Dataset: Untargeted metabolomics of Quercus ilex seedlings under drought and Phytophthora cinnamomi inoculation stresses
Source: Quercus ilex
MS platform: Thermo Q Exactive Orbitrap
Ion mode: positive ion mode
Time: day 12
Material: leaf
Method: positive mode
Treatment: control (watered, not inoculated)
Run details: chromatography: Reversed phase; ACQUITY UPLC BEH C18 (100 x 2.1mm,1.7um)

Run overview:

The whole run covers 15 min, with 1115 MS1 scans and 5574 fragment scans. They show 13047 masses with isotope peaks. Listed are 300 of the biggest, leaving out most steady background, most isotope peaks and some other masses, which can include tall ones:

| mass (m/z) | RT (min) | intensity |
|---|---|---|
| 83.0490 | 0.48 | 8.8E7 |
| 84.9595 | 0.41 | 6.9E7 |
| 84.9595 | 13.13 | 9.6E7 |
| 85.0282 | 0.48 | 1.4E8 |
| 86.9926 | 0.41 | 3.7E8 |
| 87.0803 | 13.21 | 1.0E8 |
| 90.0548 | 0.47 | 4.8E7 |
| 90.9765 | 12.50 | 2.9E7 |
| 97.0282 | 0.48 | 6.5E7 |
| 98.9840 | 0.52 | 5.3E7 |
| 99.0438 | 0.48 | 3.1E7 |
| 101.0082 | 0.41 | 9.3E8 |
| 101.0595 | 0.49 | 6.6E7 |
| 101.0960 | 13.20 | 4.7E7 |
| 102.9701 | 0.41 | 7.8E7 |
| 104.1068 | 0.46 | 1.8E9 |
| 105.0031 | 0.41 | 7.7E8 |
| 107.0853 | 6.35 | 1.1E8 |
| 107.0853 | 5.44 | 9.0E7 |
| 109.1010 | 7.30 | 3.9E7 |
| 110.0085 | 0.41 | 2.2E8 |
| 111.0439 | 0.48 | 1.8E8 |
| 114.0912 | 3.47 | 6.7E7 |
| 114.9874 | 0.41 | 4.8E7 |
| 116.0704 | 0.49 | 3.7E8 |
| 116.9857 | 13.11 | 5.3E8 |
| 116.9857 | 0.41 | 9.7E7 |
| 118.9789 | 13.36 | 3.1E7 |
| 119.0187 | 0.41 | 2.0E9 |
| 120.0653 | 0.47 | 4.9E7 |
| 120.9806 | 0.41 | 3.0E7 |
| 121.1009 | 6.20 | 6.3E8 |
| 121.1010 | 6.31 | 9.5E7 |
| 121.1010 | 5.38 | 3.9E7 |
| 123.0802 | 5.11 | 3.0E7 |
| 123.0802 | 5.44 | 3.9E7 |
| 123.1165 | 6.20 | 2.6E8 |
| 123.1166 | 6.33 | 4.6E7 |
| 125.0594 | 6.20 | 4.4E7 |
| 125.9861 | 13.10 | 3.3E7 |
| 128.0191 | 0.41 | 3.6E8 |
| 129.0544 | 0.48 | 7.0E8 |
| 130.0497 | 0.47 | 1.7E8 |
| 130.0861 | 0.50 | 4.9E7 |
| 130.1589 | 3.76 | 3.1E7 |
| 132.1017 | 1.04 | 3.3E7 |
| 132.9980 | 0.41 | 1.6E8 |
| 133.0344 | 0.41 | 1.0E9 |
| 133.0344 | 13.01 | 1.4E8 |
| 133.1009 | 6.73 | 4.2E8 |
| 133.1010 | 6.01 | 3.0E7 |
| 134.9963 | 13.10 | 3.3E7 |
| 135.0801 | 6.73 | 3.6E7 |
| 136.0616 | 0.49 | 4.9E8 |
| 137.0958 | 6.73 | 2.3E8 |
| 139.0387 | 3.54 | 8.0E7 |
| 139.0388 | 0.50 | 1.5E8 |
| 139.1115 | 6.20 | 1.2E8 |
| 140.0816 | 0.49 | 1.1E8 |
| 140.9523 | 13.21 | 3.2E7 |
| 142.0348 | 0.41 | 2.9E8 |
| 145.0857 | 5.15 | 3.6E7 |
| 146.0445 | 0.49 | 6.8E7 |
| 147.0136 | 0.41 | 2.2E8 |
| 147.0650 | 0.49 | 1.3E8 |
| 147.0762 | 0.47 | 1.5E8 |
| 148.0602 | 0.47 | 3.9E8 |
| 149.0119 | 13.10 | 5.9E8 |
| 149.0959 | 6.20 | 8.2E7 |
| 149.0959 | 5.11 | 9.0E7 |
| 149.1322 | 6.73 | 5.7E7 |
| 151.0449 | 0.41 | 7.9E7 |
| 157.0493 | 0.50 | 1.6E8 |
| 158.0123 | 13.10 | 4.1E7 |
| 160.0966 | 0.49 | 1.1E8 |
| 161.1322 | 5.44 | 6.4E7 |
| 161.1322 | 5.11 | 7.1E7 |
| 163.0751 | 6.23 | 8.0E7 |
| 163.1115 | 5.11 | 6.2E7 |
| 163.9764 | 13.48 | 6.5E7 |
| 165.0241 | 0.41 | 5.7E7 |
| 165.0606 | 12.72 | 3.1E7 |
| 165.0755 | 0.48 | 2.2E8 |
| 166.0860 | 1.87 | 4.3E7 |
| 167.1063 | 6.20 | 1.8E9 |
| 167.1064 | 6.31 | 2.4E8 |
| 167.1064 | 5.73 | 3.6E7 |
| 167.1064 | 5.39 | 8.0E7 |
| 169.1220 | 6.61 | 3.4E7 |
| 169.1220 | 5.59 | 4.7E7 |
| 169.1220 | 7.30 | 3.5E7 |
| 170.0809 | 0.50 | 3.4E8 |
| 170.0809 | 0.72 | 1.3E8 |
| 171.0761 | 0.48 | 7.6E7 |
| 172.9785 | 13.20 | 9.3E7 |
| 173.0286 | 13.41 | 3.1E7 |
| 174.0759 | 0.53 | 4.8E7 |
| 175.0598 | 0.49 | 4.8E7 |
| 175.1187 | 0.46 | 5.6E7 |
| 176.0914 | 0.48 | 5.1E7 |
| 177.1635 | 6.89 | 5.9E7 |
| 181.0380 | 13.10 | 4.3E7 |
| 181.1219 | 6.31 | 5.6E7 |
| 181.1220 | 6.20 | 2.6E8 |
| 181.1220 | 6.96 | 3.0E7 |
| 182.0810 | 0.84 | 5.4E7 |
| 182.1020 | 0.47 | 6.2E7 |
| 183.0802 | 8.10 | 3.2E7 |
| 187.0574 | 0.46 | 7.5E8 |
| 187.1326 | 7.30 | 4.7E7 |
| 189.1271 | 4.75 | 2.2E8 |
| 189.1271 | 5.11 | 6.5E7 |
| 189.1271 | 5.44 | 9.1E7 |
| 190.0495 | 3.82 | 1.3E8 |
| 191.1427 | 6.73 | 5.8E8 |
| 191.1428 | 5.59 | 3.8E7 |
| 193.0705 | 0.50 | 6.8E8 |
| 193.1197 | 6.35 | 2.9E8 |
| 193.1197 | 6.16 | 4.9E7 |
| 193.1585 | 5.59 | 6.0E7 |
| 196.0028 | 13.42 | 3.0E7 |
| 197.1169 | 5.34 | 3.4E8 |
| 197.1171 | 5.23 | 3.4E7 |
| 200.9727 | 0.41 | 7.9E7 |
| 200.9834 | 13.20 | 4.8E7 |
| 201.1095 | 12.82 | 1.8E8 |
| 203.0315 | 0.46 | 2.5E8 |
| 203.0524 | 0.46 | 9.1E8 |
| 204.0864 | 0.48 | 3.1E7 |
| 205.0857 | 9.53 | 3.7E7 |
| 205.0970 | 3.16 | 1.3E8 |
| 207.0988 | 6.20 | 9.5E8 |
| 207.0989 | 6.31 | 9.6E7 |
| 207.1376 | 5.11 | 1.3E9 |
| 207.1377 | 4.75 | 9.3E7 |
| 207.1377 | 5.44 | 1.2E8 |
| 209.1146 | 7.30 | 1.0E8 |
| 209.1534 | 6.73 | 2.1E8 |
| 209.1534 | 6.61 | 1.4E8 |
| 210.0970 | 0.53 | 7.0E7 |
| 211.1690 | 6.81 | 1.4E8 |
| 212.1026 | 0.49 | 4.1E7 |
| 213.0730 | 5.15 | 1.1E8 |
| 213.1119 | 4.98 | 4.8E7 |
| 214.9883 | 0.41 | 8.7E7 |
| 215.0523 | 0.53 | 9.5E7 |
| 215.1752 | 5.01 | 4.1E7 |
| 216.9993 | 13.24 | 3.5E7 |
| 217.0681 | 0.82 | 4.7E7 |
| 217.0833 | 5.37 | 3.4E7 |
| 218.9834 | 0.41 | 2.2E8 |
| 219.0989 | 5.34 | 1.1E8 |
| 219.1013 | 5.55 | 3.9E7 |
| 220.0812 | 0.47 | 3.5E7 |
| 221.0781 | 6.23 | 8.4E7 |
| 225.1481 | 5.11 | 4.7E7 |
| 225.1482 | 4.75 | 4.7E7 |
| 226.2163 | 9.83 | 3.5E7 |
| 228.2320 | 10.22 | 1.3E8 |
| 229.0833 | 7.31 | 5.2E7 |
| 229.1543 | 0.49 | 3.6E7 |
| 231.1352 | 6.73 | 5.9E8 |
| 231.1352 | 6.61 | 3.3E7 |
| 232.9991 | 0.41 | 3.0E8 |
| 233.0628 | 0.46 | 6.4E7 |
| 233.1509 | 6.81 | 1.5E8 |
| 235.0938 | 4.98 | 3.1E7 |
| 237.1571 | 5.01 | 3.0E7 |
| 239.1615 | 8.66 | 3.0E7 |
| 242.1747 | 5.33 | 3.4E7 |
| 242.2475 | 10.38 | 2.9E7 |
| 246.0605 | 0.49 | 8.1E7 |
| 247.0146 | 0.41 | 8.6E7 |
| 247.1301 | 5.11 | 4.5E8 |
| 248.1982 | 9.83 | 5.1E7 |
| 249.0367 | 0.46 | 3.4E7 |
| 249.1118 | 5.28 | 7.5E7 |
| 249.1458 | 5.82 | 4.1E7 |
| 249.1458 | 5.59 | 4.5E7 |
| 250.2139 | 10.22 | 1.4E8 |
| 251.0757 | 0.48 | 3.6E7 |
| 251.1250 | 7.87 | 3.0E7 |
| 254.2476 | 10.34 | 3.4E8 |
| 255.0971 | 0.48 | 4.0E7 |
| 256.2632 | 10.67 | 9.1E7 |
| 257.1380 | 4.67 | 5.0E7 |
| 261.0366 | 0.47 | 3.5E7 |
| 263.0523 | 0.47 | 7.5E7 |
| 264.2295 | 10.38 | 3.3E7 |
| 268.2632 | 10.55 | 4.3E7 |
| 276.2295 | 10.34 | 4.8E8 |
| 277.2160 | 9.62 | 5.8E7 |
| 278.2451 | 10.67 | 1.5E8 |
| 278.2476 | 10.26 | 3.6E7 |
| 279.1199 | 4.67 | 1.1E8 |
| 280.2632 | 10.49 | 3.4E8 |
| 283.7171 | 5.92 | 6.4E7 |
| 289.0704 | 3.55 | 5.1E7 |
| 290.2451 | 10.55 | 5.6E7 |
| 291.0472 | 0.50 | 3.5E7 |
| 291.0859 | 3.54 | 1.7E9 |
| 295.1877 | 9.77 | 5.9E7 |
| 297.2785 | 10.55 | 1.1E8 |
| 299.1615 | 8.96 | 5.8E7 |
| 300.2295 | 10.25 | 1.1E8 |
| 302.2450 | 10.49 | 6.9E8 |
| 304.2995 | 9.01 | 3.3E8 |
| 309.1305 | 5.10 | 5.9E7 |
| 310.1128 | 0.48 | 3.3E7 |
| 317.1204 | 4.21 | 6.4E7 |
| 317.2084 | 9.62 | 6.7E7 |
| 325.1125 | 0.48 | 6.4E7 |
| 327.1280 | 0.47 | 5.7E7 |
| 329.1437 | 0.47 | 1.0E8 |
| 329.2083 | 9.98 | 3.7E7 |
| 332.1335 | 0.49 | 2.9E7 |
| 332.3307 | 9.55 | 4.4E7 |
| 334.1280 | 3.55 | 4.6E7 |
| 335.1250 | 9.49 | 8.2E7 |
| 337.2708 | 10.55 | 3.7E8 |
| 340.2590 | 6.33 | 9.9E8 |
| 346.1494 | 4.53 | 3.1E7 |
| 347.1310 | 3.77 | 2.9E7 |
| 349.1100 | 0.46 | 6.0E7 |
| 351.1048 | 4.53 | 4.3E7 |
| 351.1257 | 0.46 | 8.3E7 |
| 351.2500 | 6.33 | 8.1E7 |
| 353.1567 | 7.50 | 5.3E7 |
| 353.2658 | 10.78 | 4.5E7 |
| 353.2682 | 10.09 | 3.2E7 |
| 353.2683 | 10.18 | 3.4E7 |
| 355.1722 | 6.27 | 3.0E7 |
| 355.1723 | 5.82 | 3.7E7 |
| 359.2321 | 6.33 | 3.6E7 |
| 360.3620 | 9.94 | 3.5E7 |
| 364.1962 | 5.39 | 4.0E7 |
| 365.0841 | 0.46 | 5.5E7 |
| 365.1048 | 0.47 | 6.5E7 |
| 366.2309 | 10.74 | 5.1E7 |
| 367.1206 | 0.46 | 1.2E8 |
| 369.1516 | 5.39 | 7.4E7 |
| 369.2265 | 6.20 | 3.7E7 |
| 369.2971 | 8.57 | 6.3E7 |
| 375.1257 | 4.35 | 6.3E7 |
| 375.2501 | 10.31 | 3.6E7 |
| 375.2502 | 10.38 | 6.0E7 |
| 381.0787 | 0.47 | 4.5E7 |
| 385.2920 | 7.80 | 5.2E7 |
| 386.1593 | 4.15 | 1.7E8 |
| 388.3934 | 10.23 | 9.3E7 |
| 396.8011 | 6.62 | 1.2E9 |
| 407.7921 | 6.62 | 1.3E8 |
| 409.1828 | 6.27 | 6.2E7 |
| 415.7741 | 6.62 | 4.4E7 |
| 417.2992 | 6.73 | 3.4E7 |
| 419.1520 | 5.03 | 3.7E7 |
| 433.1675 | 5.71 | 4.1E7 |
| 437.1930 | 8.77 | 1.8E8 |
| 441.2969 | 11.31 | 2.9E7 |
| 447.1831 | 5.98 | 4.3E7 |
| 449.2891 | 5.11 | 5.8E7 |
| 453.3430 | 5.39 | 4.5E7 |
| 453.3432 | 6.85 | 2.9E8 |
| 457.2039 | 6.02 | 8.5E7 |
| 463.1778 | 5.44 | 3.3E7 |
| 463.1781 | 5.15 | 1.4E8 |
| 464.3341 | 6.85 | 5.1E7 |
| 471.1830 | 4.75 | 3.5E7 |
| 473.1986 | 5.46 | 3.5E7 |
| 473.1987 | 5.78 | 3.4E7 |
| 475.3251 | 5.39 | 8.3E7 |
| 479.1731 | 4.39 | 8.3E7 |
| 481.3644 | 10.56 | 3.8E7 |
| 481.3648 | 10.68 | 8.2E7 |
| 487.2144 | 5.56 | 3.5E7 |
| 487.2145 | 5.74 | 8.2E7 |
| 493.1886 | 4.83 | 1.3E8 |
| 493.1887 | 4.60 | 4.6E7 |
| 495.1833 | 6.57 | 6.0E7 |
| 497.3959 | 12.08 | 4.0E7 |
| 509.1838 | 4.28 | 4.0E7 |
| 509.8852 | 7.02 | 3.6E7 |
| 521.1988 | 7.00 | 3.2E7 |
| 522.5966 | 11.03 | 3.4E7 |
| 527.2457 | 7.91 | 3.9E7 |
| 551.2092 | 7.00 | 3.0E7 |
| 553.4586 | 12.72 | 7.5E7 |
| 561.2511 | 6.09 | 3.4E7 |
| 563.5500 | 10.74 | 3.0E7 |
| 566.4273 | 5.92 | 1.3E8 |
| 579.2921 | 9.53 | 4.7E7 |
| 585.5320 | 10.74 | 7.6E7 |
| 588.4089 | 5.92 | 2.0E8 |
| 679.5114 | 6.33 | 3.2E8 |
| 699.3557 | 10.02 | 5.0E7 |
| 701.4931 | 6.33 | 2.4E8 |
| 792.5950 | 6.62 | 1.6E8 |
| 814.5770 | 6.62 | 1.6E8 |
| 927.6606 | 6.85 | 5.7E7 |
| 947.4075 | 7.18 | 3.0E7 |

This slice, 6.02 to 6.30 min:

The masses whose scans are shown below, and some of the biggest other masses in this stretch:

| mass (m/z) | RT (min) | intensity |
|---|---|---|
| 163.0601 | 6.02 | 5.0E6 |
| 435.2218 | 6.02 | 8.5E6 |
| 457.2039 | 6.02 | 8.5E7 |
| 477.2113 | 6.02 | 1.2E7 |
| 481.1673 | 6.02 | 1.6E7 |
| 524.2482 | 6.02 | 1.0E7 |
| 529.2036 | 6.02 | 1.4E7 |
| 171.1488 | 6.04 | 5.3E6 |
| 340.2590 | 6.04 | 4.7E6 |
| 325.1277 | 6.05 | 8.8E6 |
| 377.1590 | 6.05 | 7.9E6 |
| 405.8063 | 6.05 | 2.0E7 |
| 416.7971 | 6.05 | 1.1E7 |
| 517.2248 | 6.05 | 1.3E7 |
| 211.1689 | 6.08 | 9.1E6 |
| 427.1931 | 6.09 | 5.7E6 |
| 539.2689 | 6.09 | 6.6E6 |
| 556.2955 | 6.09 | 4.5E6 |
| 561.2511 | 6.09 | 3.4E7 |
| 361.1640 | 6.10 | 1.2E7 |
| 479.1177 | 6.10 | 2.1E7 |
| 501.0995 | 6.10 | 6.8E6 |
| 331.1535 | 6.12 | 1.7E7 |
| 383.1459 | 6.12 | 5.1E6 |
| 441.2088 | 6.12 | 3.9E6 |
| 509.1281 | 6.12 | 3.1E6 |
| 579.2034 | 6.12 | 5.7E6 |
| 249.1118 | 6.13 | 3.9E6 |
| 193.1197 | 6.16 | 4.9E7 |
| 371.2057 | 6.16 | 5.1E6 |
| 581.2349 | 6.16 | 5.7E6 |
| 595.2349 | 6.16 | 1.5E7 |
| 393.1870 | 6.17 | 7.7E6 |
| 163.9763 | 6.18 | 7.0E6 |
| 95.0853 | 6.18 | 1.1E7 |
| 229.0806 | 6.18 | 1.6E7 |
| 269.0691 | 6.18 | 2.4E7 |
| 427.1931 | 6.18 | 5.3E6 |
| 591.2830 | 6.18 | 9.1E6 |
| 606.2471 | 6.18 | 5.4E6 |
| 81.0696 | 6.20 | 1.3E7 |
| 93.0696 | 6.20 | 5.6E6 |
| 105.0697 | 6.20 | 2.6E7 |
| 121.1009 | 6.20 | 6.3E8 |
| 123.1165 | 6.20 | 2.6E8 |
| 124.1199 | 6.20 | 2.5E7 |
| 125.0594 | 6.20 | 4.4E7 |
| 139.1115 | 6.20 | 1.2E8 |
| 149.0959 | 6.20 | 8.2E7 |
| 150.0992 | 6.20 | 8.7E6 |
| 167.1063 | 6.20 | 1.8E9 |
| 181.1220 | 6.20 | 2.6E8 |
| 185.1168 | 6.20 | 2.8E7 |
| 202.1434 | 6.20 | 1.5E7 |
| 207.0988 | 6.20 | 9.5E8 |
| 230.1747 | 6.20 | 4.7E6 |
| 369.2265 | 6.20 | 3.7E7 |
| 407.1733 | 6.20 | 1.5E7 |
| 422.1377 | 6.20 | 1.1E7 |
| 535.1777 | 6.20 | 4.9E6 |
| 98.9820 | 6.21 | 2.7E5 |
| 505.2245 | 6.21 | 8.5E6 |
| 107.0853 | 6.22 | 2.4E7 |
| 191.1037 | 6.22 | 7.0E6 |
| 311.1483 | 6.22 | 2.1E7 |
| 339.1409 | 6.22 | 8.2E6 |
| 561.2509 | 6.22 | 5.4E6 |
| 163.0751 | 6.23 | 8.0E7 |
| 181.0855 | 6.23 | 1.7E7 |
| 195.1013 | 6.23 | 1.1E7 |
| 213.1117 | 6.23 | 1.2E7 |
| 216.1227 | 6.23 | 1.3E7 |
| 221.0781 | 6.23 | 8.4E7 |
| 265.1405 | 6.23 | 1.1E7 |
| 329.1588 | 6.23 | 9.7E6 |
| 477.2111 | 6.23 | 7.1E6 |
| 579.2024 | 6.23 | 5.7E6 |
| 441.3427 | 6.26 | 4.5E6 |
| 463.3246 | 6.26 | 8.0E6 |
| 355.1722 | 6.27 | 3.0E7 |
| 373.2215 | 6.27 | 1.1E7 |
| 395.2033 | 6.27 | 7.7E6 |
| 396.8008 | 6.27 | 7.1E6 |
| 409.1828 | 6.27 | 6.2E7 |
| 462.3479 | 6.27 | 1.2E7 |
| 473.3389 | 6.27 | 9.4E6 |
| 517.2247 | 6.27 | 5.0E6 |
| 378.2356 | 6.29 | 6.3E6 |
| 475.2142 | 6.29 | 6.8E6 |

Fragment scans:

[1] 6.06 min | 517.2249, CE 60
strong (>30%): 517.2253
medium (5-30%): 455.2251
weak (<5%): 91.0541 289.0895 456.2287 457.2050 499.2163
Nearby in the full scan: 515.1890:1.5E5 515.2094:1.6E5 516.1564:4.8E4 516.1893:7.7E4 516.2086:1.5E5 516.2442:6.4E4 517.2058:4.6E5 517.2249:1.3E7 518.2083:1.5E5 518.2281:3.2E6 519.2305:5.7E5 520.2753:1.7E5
Ion C22H38NaO12+, likely [M+Na]+ of C22H38O12; structure open. Estimated probability 0.92.
Assigned peaks: 91.0541: C7H7+; 289.0895: C10H18NaO8+; 455.2251: C21H36NaO9+ (loss of CH2O3); 457.2050: C20H34NaO10+ (loss of C2H4O2); 517.2253: C22H38NaO12+ (precursor)

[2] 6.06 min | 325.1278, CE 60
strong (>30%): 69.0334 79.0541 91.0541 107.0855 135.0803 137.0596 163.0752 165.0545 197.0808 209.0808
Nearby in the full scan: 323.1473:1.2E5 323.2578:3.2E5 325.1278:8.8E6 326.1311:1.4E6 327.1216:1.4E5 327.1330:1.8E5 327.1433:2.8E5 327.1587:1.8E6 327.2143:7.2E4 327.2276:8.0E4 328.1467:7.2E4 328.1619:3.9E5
Ion C16H21O7+, likely [M+H]+ of C16H20O7; structure open. Estimated probability 0.74.
Assigned peaks: 69.0334: C4H5O+; 79.0541: C6H7+; 91.0541: C7H7+; 107.0855: C8H11+; 135.0803: C9H11O+; 137.0596: C8H9O2+; 163.0752: C10H11O2+; 165.0545: C9H9O3+; 197.0808: C10H13O4+; 209.0808: C11H13O4+

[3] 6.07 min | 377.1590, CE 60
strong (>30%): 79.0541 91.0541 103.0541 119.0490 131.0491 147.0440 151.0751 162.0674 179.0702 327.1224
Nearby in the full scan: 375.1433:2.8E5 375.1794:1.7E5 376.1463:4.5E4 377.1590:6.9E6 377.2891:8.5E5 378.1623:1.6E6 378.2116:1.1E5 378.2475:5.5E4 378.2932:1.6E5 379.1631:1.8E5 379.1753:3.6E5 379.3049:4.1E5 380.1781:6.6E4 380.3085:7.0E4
The ion is C20H25O7+. Estimated probability 0.98.
Assigned peaks: 79.0541: C6H7+; 91.0541: C7H7+; 103.0541: C8H7+; 119.0490: C8H7O+; 131.0491: C9H7O+; 147.0440: C9H7O2+; 151.0751: C9H11O2+; 162.0674: C10H10O2+•; 179.0702: C10H11O3+; 327.1224: C19H19O5+

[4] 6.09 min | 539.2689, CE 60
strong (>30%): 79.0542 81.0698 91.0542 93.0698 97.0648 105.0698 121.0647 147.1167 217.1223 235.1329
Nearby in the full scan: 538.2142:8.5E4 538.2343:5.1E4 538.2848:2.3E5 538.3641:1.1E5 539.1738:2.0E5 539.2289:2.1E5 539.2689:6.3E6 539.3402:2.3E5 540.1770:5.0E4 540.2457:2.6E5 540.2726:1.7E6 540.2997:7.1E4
Tentative composition C24H43O13+. Estimated probability 0.53.
Assigned peaks: 79.0542: C6H7+; 81.0698: C6H9+; 91.0542: C7H7+; 93.0698: C7H9+; 97.0648: C6H9O+; 105.0698: C8H9+; 121.0647: C8H9O+; 147.1167: C11H15+; 217.1223: C14H17O2+; 235.1329: C14H19O3+

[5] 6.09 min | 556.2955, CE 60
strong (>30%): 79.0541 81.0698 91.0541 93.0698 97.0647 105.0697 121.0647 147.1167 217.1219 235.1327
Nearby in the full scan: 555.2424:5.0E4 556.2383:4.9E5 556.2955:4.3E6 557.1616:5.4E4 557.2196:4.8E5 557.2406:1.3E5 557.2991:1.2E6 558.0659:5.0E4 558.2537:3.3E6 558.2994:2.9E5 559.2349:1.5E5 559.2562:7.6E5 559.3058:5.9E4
Appears at about the same time as scan 4, and together they fit one molecule, C24H42O13, as [M+H]+ there and [M+NH4]+ here. That would make the ion C24H46NO13+.
Assigned peaks: 79.0541: C6H7+; 81.0698: C6H9+; 91.0541: C7H7+; 93.0698: C7H9+; 97.0647: C6H9O+; 105.0697: C8H9+; 121.0647: C8H9O+; 147.1167: C11H15+; 217.1219: C14H17O2+; 235.1327: C14H19O3+

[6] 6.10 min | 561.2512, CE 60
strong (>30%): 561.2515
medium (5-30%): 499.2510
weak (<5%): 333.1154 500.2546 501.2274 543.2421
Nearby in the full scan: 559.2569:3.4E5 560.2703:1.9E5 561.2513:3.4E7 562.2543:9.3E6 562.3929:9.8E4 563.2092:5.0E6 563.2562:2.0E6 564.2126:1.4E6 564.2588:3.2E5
Comes out with scan 5, and together they fit one molecule, C24H42O13, as [M+NH4]+ there and [M+Na]+ here. That would make the ion C24H42NaO13+.
Assigned peaks: 333.1154: C12H22NaO9+; 499.2510: C23H40NaO10+ (loss of CH2O3); 543.2421: C24H40NaO12+ (loss of H2O); 561.2515: C24H42NaO13+ (precursor)

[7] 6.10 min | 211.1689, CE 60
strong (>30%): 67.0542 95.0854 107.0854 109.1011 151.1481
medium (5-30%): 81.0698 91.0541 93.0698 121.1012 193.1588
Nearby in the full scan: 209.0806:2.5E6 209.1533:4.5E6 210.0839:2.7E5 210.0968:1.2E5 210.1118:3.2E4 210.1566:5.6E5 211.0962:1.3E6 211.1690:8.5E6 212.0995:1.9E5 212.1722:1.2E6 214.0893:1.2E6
Probably FA 13:1;O, C13H24O3, as [M+H-H2O]+. Estimated probability 0.71.
Assigned peaks: 67.0542: C5H7+; 81.0698: C6H9+; 91.0541: C7H7+; 93.0698: C7H9+; 95.0854: C7H11+; 107.0854: C8H11+; 109.1011: C8H13+; 121.1012: C9H13+ (loss of C4H10O2); 151.1481: C11H19+ (loss of C2H4O2); 193.1588: C13H21O+ (loss of H2O)

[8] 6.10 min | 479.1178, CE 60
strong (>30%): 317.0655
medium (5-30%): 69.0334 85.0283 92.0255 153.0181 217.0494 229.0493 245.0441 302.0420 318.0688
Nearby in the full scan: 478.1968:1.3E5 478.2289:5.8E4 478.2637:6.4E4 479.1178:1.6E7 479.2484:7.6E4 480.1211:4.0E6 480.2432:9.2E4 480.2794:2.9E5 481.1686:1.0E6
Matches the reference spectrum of Isorhamnetin-3-O-glucoside. Formula C22H22O12, ion [M+H]+, structure COc1cc(-c2oc3cc(O)cc(O)c3c(=O)c2OC2OC(CO)C(O)C(O)C2O)ccc1O. Isomers are not excluded. (Flavonoids).
Assigned peaks: 69.0334: C4H5O+; 85.0283: C4H5O2+; 153.0181: C7H5O4+; 217.0494: C12H9O4+; 229.0493: C13H9O4+; 245.0441: C13H9O5+; 302.0420: C15H10O7+•; 317.0655: C16H13O7+

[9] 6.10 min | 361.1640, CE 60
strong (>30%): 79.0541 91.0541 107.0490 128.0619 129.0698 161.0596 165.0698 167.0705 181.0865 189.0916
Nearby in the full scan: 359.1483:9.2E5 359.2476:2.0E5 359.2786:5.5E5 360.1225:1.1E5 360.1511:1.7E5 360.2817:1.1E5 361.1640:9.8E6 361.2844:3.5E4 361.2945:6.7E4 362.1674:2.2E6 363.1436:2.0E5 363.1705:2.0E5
The ion is C20H25O6+. Estimated probability 1.00.
Assigned peaks: 79.0541: C6H7+; 91.0541: C7H7+; 107.0490: C7H7O+; 128.0619: C10H8+•; 129.0698: C10H9+; 161.0596: C10H9O2+; 165.0698: C13H9+; 167.0705: C9H11O3+; 181.0865: C10H13O3+; 189.0916: C12H13O2+

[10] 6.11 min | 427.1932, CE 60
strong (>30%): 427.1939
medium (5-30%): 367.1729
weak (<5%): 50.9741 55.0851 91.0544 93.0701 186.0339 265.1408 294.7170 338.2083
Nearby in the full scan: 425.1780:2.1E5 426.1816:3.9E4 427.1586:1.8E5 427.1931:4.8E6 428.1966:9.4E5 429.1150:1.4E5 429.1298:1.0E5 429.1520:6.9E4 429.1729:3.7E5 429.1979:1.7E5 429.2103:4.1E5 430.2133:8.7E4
Tentative composition C19H32NaO9+. Estimated probability 0.65.
Assigned peaks: 91.0544: C7H7+; 93.0701: C7H9+; 265.1408: C13H22NaO4+; 367.1729: C17H28NaO7+ (loss of C2H4O2); 427.1939: C19H32NaO9+ (precursor)

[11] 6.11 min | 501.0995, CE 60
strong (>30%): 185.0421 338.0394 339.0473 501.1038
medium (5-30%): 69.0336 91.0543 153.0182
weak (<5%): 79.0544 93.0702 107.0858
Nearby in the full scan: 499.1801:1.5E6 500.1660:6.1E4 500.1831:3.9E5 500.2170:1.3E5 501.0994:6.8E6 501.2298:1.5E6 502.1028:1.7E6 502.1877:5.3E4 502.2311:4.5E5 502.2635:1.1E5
Elutes with scan 8, and the two masses fit one molecule, C22H22O12, as [M+H]+ there and [M+Na]+ here. Tentatively Isorhamnetin-3-O-glucoside, COc1cc(-c2oc3cc(O)cc(O)c3c(=O)c2OC2OC(CO)C(O)C(O)C2O)ccc1O or a related isomer (C22H22O12, [M+Na]+). Estimated probability 0.63. Class: Flavonoids.
Assigned peaks: 69.0336: C4H5O+; 79.0544: C6H7+; 91.0543: C7H7+; 93.0702: C7H9+; 107.0858: C8H11+; 153.0182: C7H5O4+; 185.0421: C6H10NaO5+; 338.0394: C16H11NaO7+•; 339.0473: C16H12NaO7+; 501.1038: C22H22NaO12+ (precursor)

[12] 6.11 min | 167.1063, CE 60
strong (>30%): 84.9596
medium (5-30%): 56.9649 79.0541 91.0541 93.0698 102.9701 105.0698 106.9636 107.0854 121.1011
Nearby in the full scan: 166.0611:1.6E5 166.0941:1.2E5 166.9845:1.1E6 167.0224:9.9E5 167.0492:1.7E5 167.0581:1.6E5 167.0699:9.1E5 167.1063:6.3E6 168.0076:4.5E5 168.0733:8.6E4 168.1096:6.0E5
Ion C10H15O2+, likely [M+H]+ of C10H14O2; structure open. Some main peaks are unassigned, so the spectrum may be mixed.

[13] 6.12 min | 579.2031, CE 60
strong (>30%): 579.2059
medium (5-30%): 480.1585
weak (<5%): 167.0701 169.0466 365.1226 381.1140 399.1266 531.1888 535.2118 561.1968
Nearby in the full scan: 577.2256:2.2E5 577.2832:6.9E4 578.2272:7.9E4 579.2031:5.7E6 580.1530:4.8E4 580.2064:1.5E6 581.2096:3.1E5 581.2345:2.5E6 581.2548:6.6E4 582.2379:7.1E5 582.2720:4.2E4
By mass alone: 167.0701 C9H11O3+. Formula: undetermined. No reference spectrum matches.

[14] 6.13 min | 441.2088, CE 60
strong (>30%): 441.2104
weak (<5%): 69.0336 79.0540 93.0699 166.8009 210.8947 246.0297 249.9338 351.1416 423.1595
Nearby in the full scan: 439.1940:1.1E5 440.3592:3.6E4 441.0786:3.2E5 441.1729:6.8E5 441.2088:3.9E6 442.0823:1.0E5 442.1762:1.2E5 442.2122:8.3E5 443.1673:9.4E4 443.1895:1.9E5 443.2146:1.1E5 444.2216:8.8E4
Tentative composition C20H34NaO9+. This ion alone may not settle the call. Estimated probability 0.78.
Assigned peaks: 69.0336: C4H5O+; 79.0540: C6H7+; 93.0699: C7H9+; 351.1416: C16H24NaO7+ (loss of C4H10O2); 441.2104: C20H34NaO9+ (precursor)

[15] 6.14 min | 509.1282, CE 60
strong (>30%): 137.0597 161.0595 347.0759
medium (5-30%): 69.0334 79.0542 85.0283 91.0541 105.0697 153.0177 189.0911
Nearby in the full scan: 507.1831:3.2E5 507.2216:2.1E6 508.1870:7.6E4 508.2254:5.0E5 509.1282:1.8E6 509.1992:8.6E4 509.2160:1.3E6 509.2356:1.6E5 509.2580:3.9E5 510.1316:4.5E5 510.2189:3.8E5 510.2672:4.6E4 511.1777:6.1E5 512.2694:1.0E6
[M+H]+ of C23H24O13; probably Syringetin-3-O-glucoside, COc1cc(-c2oc3cc(O)cc(O)c3c(=O)c2OC2OC(CO)C(O)C(O)C2O)cc(OC)c1O or a near isomer. Estimated probability 0.79. Class: Flavonoids. The spectrum may be mixed.
Assigned peaks: 69.0334: C4H5O+; 79.0542: C6H7+; 85.0283: C4H5O2+; 91.0541: C7H7+; 105.0697: C8H9+; 137.0597: C8H9O2+; 153.0177: C7H5O4+; 161.0595: C10H9O2+; 189.0911: C12H13O2+; 347.0759: C17H15O8+

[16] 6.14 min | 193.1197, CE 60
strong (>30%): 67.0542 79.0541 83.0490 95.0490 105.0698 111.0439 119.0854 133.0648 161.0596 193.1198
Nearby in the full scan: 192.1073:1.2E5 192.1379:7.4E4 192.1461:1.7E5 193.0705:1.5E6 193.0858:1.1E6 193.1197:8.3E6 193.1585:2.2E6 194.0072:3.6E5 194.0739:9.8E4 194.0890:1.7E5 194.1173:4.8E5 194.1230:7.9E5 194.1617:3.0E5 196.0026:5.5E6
Ion C10H18NaO2+, likely [M+Na]+ of C10H18O2; structure open. Estimated probability 0.74.
Structure candidates for C10H18O2 [M+Na]+, most likely first: Sobrerol, CC1=CCC(C(C)(C)O)CC1O: 41%; 2-exo-hydroxy-1,8-cineole, CC1(C)OC2(C)CCC1CC2O: 7%; 1,7,7-trimethylbicyclo[2.2.1]heptane-2,3-diol, CC1(C)C2CCC1(C)C(O)C2O: 4%; 2-[(1S)-4-(hydroxymethyl)cyclohex-3-en-1-yl]propan-2-ol, CC(C)(O)C1CC=C(CO)CC1: 3%; CC1(C)C2CC(O)C(C)(O)C1C2: 3%; something else: 42%
Assigned peaks: 67.0542: C5H7+; 79.0541: C6H7+; 83.0490: C5H7O+; 95.0490: C6H7O+; 105.0698: C8H9+; 119.0854: C9H11+; 193.1198: C10H18NaO2+ (precursor)

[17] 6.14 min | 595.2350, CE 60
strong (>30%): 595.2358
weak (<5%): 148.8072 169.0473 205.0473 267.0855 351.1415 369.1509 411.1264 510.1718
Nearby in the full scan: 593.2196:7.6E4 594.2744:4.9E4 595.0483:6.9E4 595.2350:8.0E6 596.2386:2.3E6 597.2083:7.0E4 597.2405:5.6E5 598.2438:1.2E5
Ion C27H40NaO13+, likely [M+Na]+ of C27H40O13; structure open. Estimated probability 0.94.
Assigned peaks: 169.0473: C6H10NaO4+; 205.0473: C9H10NaO4+; 267.0855: C13H15O6+; 351.1415: C16H24NaO7+; 369.1509: C16H26NaO8+; 411.1264: C17H24NaO10+; 595.2358: C27H40NaO13+ (precursor)

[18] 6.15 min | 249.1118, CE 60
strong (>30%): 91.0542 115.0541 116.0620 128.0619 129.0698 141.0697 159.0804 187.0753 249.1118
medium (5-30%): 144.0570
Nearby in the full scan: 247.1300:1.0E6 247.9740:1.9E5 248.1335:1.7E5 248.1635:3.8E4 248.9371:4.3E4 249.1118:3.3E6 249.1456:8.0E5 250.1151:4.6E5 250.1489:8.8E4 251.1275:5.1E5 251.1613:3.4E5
The ion is C14H17O4+. Estimated probability 1.00.
Assigned peaks: 91.0542: C7H7+; 115.0541: C9H7+; 116.0620: C9H8+•; 128.0619: C10H8+•; 129.0698: C10H9+; 141.0697: C11H9+; 144.0570: C10H8O+•; 159.0804: C11H11O+ (loss of C3H6O3); 187.0753: C12H11O2+ (loss of C2H6O2); 249.1118: C14H17O4+ (precursor)

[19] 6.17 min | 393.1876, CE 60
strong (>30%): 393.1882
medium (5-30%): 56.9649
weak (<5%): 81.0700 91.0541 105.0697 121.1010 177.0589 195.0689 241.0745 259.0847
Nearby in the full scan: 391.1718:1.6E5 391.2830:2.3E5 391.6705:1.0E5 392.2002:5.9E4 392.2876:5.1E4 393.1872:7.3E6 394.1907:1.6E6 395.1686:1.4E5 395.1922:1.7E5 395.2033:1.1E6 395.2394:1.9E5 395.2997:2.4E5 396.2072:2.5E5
The ion is C19H30NaO7+. This ion alone may not settle the call.

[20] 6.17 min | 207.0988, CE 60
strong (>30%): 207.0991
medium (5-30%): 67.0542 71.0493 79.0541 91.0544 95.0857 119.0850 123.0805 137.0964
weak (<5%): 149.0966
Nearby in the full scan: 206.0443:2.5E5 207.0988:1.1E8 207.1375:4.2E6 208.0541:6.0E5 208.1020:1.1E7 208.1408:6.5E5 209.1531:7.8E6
Ion C10H16NaO3+, likely [M+Na]+ of C10H16O3; structure open. This ion alone may not settle the call. Estimated probability 0.86.
Assigned peaks: 67.0542: C5H7+; 71.0493: C4H7O+; 79.0541: C6H7+; 91.0544: C7H7+; 95.0857: C7H11+; 119.0850: C9H11+; 123.0805: C8H11O+ (loss of C2H5NaO2); 137.0964: C9H13O+ (loss of CH3NaO2); 149.0966: C10H13O+; 207.0991: C10H16NaO3+ (precursor)

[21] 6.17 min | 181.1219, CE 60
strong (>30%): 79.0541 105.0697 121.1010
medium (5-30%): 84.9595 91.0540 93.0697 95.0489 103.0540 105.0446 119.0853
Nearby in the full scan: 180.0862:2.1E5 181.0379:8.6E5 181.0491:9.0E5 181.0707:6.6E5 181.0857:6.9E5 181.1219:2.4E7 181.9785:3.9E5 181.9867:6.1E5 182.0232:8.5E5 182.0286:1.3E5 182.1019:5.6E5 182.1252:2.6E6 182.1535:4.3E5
The ion is C11H17O2+. Estimated probability 1.00.
Assigned peaks: 79.0541: C6H7+; 91.0540: C7H7+ (loss of C4H10O2); 93.0697: C7H9+ (loss of C4H8O2); 95.0489: C6H7O+ (loss of C5H10O); 103.0540: C8H7+; 105.0697: C8H9+ (loss of C3H8O2); 119.0853: C9H11+ (loss of C2H6O2); 121.1010: C9H13+ (loss of C2H4O2)

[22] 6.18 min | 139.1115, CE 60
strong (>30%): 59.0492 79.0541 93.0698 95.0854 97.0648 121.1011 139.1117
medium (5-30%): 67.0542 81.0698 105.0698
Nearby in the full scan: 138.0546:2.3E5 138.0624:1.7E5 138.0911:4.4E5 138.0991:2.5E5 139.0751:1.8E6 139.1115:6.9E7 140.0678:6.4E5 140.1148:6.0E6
The ion is C9H15O+. Estimated probability 1.00.
Assigned peaks: 59.0492: C3H7O+ (loss of C6H8); 67.0542: C5H7+ (loss of C4H8O); 79.0541: C6H7+ (loss of C3H8O); 81.0698: C6H9+ (loss of C3H6O); 93.0698: C7H9+ (loss of C2H6O); 95.0854: C7H11+ (loss of C2H4O); 97.0648: C6H9O+ (loss of C3H6); 105.0698: C8H9+; 121.1011: C9H13+ (loss of H2O); 139.1117: C9H15O+ (precursor)

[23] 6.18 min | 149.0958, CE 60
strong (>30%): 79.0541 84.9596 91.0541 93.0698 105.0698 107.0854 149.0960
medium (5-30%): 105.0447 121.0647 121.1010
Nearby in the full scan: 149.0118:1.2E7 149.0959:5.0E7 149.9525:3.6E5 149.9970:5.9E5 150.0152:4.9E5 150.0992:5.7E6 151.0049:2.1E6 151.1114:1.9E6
Appears at about the same time as scan 12, and together they fit one molecule, C10H14O2, as [M+H]+ there and [M+H-H2O]+ here. That would make the ion C10H13O+.
Assigned peaks: 79.0541: C6H7+ (loss of C4H6O); 91.0541: C7H7+ (loss of C3H6O); 93.0698: C7H9+ (loss of C3H4O); 105.0698: C8H9+ (loss of C2H4O); 107.0854: C8H11+ (loss of C2H2O); 121.0647: C8H9O+ (loss of C2H4); 121.1010: C9H13+ (loss of CO); 149.0960: C10H13O+ (precursor)

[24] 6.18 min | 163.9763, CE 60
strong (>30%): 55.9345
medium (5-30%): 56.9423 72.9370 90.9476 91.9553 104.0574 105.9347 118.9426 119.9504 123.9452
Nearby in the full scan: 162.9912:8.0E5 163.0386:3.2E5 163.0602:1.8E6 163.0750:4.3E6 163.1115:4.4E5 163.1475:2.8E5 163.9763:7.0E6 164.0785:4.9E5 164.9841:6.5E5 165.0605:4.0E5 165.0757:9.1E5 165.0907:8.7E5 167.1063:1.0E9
Reads as inorganic or metal-containing ion. Estimated probability 0.80.

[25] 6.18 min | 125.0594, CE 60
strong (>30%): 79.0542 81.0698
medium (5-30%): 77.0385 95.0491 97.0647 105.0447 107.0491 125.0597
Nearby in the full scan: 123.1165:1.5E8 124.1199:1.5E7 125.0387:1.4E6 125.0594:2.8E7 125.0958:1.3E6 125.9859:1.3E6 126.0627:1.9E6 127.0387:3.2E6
The ion is C7H9O2+. Estimated probability 0.99.
Assigned peaks: 77.0385: C6H5+ (loss of CH4O2); 79.0542: C6H7+ (loss of CH2O2); 81.0698: C6H9+ (loss of CO2); 95.0491: C6H7O+ (loss of CH2O); 97.0647: C6H9O+ (loss of CO); 107.0491: C7H7O+ (loss of H2O); 125.0597: C7H9O2+ (precursor)

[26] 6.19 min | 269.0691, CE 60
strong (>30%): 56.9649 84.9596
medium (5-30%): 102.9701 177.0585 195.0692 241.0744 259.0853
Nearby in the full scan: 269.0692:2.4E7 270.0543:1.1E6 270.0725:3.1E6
Probably not a sample metabolite as such: calcium adduct ion, CaC11H17O5+. Estimated probability 0.94.

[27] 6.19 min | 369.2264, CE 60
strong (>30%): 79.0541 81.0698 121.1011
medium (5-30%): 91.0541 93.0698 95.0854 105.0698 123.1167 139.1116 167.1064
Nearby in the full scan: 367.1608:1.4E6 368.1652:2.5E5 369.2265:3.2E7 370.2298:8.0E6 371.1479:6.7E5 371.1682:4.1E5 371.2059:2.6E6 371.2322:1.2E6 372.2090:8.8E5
Elutes with scan 20, and the two masses fit one molecule, C10H16O3, as [M+Na]+ there and [2M+H]+ here. That would make the ion C20H33O6+.
Assigned peaks: 79.0541: C6H7+; 81.0698: C6H9+; 91.0541: C7H7+; 93.0698: C7H9+; 95.0854: C7H11+; 105.0698: C8H9+; 121.1011: C9H13+; 123.1167: C9H15+; 139.1116: C9H15O+; 167.1064: C10H15O2+

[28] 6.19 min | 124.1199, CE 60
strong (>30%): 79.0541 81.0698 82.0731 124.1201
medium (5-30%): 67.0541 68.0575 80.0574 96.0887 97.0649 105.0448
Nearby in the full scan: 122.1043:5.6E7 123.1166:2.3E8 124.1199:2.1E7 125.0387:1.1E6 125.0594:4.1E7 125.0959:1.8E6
Mass differences fit C2H4 to 96.0887, C3H6 to 82.0731, C4H8 to 68.0575. Formula: undetermined. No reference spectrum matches.

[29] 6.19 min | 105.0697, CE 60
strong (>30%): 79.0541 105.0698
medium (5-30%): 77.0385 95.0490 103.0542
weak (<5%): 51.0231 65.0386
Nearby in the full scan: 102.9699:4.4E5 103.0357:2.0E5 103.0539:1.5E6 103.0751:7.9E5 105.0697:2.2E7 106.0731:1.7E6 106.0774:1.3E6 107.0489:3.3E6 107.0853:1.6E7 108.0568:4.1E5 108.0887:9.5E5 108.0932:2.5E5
Appears at about the same time as scan 21, whose fragments include this mass, so it may be a piece formed before the scan. From this scan alone: The ion is C8H9+. Estimated probability 1.00.
Assigned peaks: 51.0231: C4H3+ (loss of C4H6); 65.0386: C5H5+ (loss of C3H4); 77.0385: C6H5+ (loss of C2H4); 79.0541: C6H7+ (loss of C2H2); 105.0698: C8H9+ (precursor)

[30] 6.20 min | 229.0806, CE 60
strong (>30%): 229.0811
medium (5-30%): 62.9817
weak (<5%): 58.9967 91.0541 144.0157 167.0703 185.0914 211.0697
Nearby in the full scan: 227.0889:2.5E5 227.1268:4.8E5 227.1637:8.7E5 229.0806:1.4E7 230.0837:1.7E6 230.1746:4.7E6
Comes out with scan 20, and the two masses fit one molecule, C10H16O3, as [M+Na]+ there and [M+2Na-H]+ here. From this scan alone: Mass differences fit CO2 to 185.0914. By mass alone: 91.0541 C7H7+. Formula: undetermined. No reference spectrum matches.

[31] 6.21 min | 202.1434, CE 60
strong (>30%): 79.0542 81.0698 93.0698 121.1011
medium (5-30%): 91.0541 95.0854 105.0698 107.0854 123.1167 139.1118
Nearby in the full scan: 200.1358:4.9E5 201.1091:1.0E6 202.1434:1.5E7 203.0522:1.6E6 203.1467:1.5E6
Comes out with scan 20, and together they fit one molecule, C10H16O3, as [M+Na]+ there and [M+NH4]+ here. So this ion is probably C10H20NO3+.
Assigned peaks: 79.0542: C6H7+; 81.0698: C6H9+; 91.0541: C7H7+; 93.0698: C7H9+; 95.0854: C7H11+; 105.0698: C8H9+; 107.0854: C8H11+; 121.1011: C9H13+; 123.1167: C9H15+ (loss of CH5NO3); 139.1118: C9H15O+ (loss of CH5NO2)

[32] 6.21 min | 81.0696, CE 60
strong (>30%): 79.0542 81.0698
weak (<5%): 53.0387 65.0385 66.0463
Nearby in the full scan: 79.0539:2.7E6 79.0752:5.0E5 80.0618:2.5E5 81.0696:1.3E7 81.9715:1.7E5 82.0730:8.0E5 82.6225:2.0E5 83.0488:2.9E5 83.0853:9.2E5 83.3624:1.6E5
Elutes with scan 22, which has this ion among its fragments, so it may be a piece broken off in the ion source. Going by this scan only: The ion is C6H9+.

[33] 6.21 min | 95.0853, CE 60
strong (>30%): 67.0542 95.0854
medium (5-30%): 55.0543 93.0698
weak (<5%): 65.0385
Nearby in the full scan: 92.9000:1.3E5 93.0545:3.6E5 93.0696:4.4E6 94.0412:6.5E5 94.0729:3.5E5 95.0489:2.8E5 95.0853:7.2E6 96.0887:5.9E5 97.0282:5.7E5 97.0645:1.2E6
Comes out with scan 20, whose fragments include this mass, so it may be a piece broken off in the ion source. Going by this scan only: The ion is C7H11+. Estimated probability 1.00.
Assigned peaks: 55.0543: C4H7+ (loss of C3H4); 65.0385: C5H5+ (loss of C2H6); 67.0542: C5H7+ (loss of C2H4); 95.0854: C7H11+ (precursor)

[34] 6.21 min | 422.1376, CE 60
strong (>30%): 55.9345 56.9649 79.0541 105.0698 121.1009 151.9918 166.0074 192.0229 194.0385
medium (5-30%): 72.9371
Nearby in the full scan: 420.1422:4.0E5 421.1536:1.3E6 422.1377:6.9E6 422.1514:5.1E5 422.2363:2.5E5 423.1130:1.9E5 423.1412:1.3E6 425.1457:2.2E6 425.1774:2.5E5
Probably not a sample metabolite as such: iron adduct ion, FeC18H28N3O5+. Estimated probability 0.64.

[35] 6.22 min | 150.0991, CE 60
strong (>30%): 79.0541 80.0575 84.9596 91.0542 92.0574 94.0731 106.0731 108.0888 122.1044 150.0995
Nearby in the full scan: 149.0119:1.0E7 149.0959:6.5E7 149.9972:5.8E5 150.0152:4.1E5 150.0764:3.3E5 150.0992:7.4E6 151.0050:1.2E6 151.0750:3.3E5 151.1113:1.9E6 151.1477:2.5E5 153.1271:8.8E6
The ion is C10H13O+. What was isolated is the M+1 isotope of that ion.

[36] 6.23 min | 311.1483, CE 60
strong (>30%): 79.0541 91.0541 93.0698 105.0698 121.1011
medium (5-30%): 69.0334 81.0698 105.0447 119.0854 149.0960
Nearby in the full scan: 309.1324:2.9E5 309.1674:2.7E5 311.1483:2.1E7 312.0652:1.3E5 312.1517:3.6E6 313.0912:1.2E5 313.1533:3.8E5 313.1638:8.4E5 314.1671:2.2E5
The ion is C16H23O6+. Estimated probability 0.99.
Assigned peaks: 69.0334: C4H5O+; 79.0541: C6H7+; 81.0698: C6H9+; 91.0541: C7H7+; 93.0698: C7H9+; 105.0698: C8H9+; 119.0854: C9H11+; 121.1011: C9H13+; 149.0960: C10H13O+

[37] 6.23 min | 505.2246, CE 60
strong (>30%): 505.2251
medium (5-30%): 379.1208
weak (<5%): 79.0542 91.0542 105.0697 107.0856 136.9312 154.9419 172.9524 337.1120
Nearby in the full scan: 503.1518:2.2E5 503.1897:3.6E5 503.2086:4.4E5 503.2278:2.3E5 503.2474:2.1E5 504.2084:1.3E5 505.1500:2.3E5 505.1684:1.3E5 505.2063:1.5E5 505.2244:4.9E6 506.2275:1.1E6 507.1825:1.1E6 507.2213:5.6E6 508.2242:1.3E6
Tentative composition C21H38NaO12+. This ion alone may not settle the call. Estimated probability 0.83.
Assigned peaks: 79.0542: C6H7+; 91.0542: C7H7+; 105.0697: C8H9+; 107.0856: C8H11+; 337.1120: C13H21O10+; 379.1208: C13H24NaO11+; 505.2251: C21H38NaO12+ (precursor)

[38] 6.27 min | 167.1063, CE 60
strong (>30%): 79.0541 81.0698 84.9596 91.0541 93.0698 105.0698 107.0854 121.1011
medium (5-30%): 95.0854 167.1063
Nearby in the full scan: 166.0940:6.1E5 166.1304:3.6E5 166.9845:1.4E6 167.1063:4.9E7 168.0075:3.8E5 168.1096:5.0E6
Ion C10H15O2+, likely [M+H]+ of C10H14O2; structure open. Estimated probability 0.86.
Assigned peaks: 79.0541: C6H7+ (loss of C4H8O2); 81.0698: C6H9+ (loss of C4H6O2); 91.0541: C7H7+ (loss of C3H8O2); 93.0698: C7H9+ (loss of C3H6O2); 95.0854: C7H11+ (loss of C3H4O2); 105.0698: C8H9+ (loss of C2H6O2); 107.0854: C8H11+ (loss of C2H4O2); 121.1011: C9H13+ (loss of CH2O2); 167.1063: C10H15O2+ (precursor)

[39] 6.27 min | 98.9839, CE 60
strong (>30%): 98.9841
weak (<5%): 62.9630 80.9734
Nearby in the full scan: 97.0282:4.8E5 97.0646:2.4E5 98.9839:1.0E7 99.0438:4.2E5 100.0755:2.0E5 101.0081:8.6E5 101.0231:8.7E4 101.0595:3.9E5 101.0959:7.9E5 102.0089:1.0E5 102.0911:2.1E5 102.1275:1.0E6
Reads as inorganic or metal-containing ion. This scan alone may not settle the call. Estimated probability 0.78.

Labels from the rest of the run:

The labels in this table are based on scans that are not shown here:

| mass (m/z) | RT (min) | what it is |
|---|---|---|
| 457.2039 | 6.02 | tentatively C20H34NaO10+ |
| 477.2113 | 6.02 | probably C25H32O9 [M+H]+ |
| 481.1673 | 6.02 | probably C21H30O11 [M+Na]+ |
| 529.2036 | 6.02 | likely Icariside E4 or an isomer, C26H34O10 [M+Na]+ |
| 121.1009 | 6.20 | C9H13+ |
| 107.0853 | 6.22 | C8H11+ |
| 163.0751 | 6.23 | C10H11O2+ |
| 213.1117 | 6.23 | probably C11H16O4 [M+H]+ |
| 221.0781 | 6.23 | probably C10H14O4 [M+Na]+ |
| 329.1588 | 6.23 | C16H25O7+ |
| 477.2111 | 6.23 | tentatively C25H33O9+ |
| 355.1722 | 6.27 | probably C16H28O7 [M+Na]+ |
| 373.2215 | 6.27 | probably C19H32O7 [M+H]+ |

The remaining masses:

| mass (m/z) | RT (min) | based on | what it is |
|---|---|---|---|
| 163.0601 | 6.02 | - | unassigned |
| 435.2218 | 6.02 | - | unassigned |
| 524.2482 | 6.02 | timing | probably [M+NH4]+ of the molecule that gives 529.2036 (likely Icariside E4 or an isomer) |
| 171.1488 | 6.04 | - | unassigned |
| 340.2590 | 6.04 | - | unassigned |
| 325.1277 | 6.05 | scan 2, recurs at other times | probably C16H20O7 [M+H]+ (perhaps background, or a peak's tail) |
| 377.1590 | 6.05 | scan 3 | C20H25O7+ |
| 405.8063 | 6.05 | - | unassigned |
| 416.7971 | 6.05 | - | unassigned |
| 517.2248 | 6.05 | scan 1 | probably C22H38O12 [M+Na]+ |
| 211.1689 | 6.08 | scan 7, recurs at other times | likely FA 13:1;O, C13H24O3 [M+H-H2O]+ (perhaps background, or a peak's tail) |
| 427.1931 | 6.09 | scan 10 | tentatively C19H32NaO9+ |
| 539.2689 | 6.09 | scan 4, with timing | probably [M+H]+ of the molecule that gives 561.2511 (C24H42O13) |
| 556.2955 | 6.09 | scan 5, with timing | probably [M+NH4]+ of the molecule that gives 561.2511 (C24H42O13) |
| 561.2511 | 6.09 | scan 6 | probably C24H42O13 [M+Na]+ |
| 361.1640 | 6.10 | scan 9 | C20H25O6+ |
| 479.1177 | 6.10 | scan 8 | putatively Isorhamnetin-3-O-glucoside or an isomer, C22H22O12 [M+H]+ |
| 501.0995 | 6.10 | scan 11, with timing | probably [M+Na]+ of the molecule that gives 479.1177 (putatively Isorhamnetin-3-O-glucoside or an isomer) |
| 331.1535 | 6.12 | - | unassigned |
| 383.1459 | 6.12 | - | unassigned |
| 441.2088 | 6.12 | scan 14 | tentatively C20H34NaO9+ |
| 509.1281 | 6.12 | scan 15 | likely Syringetin-3-O-glucoside or an isomer, C23H24O13 [M+H]+ (the spectrum may be mixed) |
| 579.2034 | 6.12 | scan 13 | unassigned |
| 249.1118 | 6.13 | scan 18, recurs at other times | C14H17O4+ (perhaps background, or a peak's tail) |
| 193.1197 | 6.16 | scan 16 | probably C10H18O2 [M+Na]+ |
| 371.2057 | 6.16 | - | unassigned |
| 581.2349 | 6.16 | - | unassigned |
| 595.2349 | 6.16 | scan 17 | probably C27H40O13 [M+Na]+ |
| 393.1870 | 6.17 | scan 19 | probably C19H30NaO7+ |
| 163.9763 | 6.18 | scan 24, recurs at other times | probably an inorganic or metal-containing ion (perhaps background, or a peak's tail) |
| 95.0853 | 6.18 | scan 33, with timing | C7H11+, probably an in-source fragment of the molecule that gives 207.0988 (C10H16O3) |
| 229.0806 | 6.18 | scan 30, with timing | probably [M+2Na-H]+ of the molecule that gives 207.0988 (C10H16O3) |
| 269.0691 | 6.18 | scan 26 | probably a calcium adduct ion |
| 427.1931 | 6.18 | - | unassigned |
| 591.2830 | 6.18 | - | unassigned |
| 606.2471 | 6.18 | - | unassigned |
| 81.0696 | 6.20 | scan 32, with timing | C6H9+, probably an in-source fragment of the molecule that gives 139.1115 (C9H15O+) |
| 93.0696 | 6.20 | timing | probably an in-source fragment of the molecule that gives 139.1115 (C9H15O+) |
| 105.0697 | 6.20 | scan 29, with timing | C8H9+, probably an in-source fragment of the molecule that gives 139.1115 (C9H15O+) |
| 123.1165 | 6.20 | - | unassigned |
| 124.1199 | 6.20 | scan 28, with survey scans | probably an isotope peak of 123.1165 |
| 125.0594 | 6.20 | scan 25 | C7H9O2+ |
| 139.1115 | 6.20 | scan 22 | C9H15O+ |
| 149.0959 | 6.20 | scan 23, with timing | C10H13O+, probably an in-source fragment of the molecule that gives 207.0988 (C10H16O3) |
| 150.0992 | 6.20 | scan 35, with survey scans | probably an isotope peak of 149.0959 |
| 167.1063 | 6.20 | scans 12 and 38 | probably C10H14O2 [M+H]+ (the spectrum may be mixed) |
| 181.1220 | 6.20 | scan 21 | C11H17O2+ |
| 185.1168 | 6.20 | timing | probably [M+H]+ of the molecule that gives 207.0988 (C10H16O3) |
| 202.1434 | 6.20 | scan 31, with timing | probably [M+NH4]+ of the molecule that gives 207.0988 (C10H16O3) |
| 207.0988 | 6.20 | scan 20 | probably C10H16O3 [M+Na]+ |
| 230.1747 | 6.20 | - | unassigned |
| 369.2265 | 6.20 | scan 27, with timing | probably [2M+H]+ of the molecule that gives 207.0988 (C10H16O3) |
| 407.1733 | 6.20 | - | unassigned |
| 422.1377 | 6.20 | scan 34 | probably an iron adduct ion |
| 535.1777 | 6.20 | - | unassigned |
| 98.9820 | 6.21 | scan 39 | probably an inorganic or metal-containing ion |
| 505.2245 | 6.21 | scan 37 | tentatively C21H38NaO12+ |
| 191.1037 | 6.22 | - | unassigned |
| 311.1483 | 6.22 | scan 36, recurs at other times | C16H23O6+ (perhaps background, or a peak's tail) |
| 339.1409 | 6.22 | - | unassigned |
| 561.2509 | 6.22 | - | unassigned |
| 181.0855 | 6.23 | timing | probably [M+H-H2O]+ of the molecule that gives 221.0781 (C10H14O4) |
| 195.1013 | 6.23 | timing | probably [M+H-H2O]+ of the molecule that gives 213.1117 (C11H16O4) |
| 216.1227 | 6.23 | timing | probably [M+NH4]+ of the molecule that gives 221.0781 (C10H14O4) |
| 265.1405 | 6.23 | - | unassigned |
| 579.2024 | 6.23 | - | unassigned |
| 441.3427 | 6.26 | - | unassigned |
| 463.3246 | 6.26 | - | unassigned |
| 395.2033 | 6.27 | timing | probably [M+Na]+ of the molecule that gives 373.2215 (C19H32O7) |
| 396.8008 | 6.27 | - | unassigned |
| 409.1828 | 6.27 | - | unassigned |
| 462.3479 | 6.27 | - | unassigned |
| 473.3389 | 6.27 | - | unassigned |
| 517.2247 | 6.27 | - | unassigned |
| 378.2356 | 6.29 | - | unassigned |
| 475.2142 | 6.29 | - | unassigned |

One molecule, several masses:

- At 6.02 min, 2 masses probably come from one molecule, likely Icariside E4 or an isomer (C26H34O10): 529.2036 [M+Na]+ and 524.2482 [M+NH4]+.
- At 6.09 min, 3 masses probably come from one molecule, C24H42O13: 561.2511 [M+Na]+, 539.2689 [M+H]+ and 556.2955 [M+NH4]+.
- At 6.10 min, 2 masses probably come from one molecule, putatively Isorhamnetin-3-O-glucoside or an isomer (C22H22O12): 479.1177 [M+H]+ and 501.0995 [M+Na]+.
- At 6.20 min, 7 masses probably come from one molecule, C10H16O3: 207.0988 [M+Na]+, 185.1168 [M+H]+, 202.1434 [M+NH4]+, 229.0806 [M+2Na-H]+, 369.2265 [2M+H]+, 95.0853 fragment and 149.0959 fragment.
- At 6.23 min, 3 masses probably come from one molecule, C10H14O4: 221.0781 [M+Na]+, 216.1227 [M+NH4]+ and 181.0855 [M+H-H2O]+.
- At 6.23 min, 2 masses probably come from one molecule, C11H16O4: 213.1117 [M+H]+ and 195.1013 [M+H-H2O]+.
- At 6.27 min, 2 masses probably come from one molecule, C19H32O7: 373.2215 [M+H]+ and 395.2033 [M+Na]+.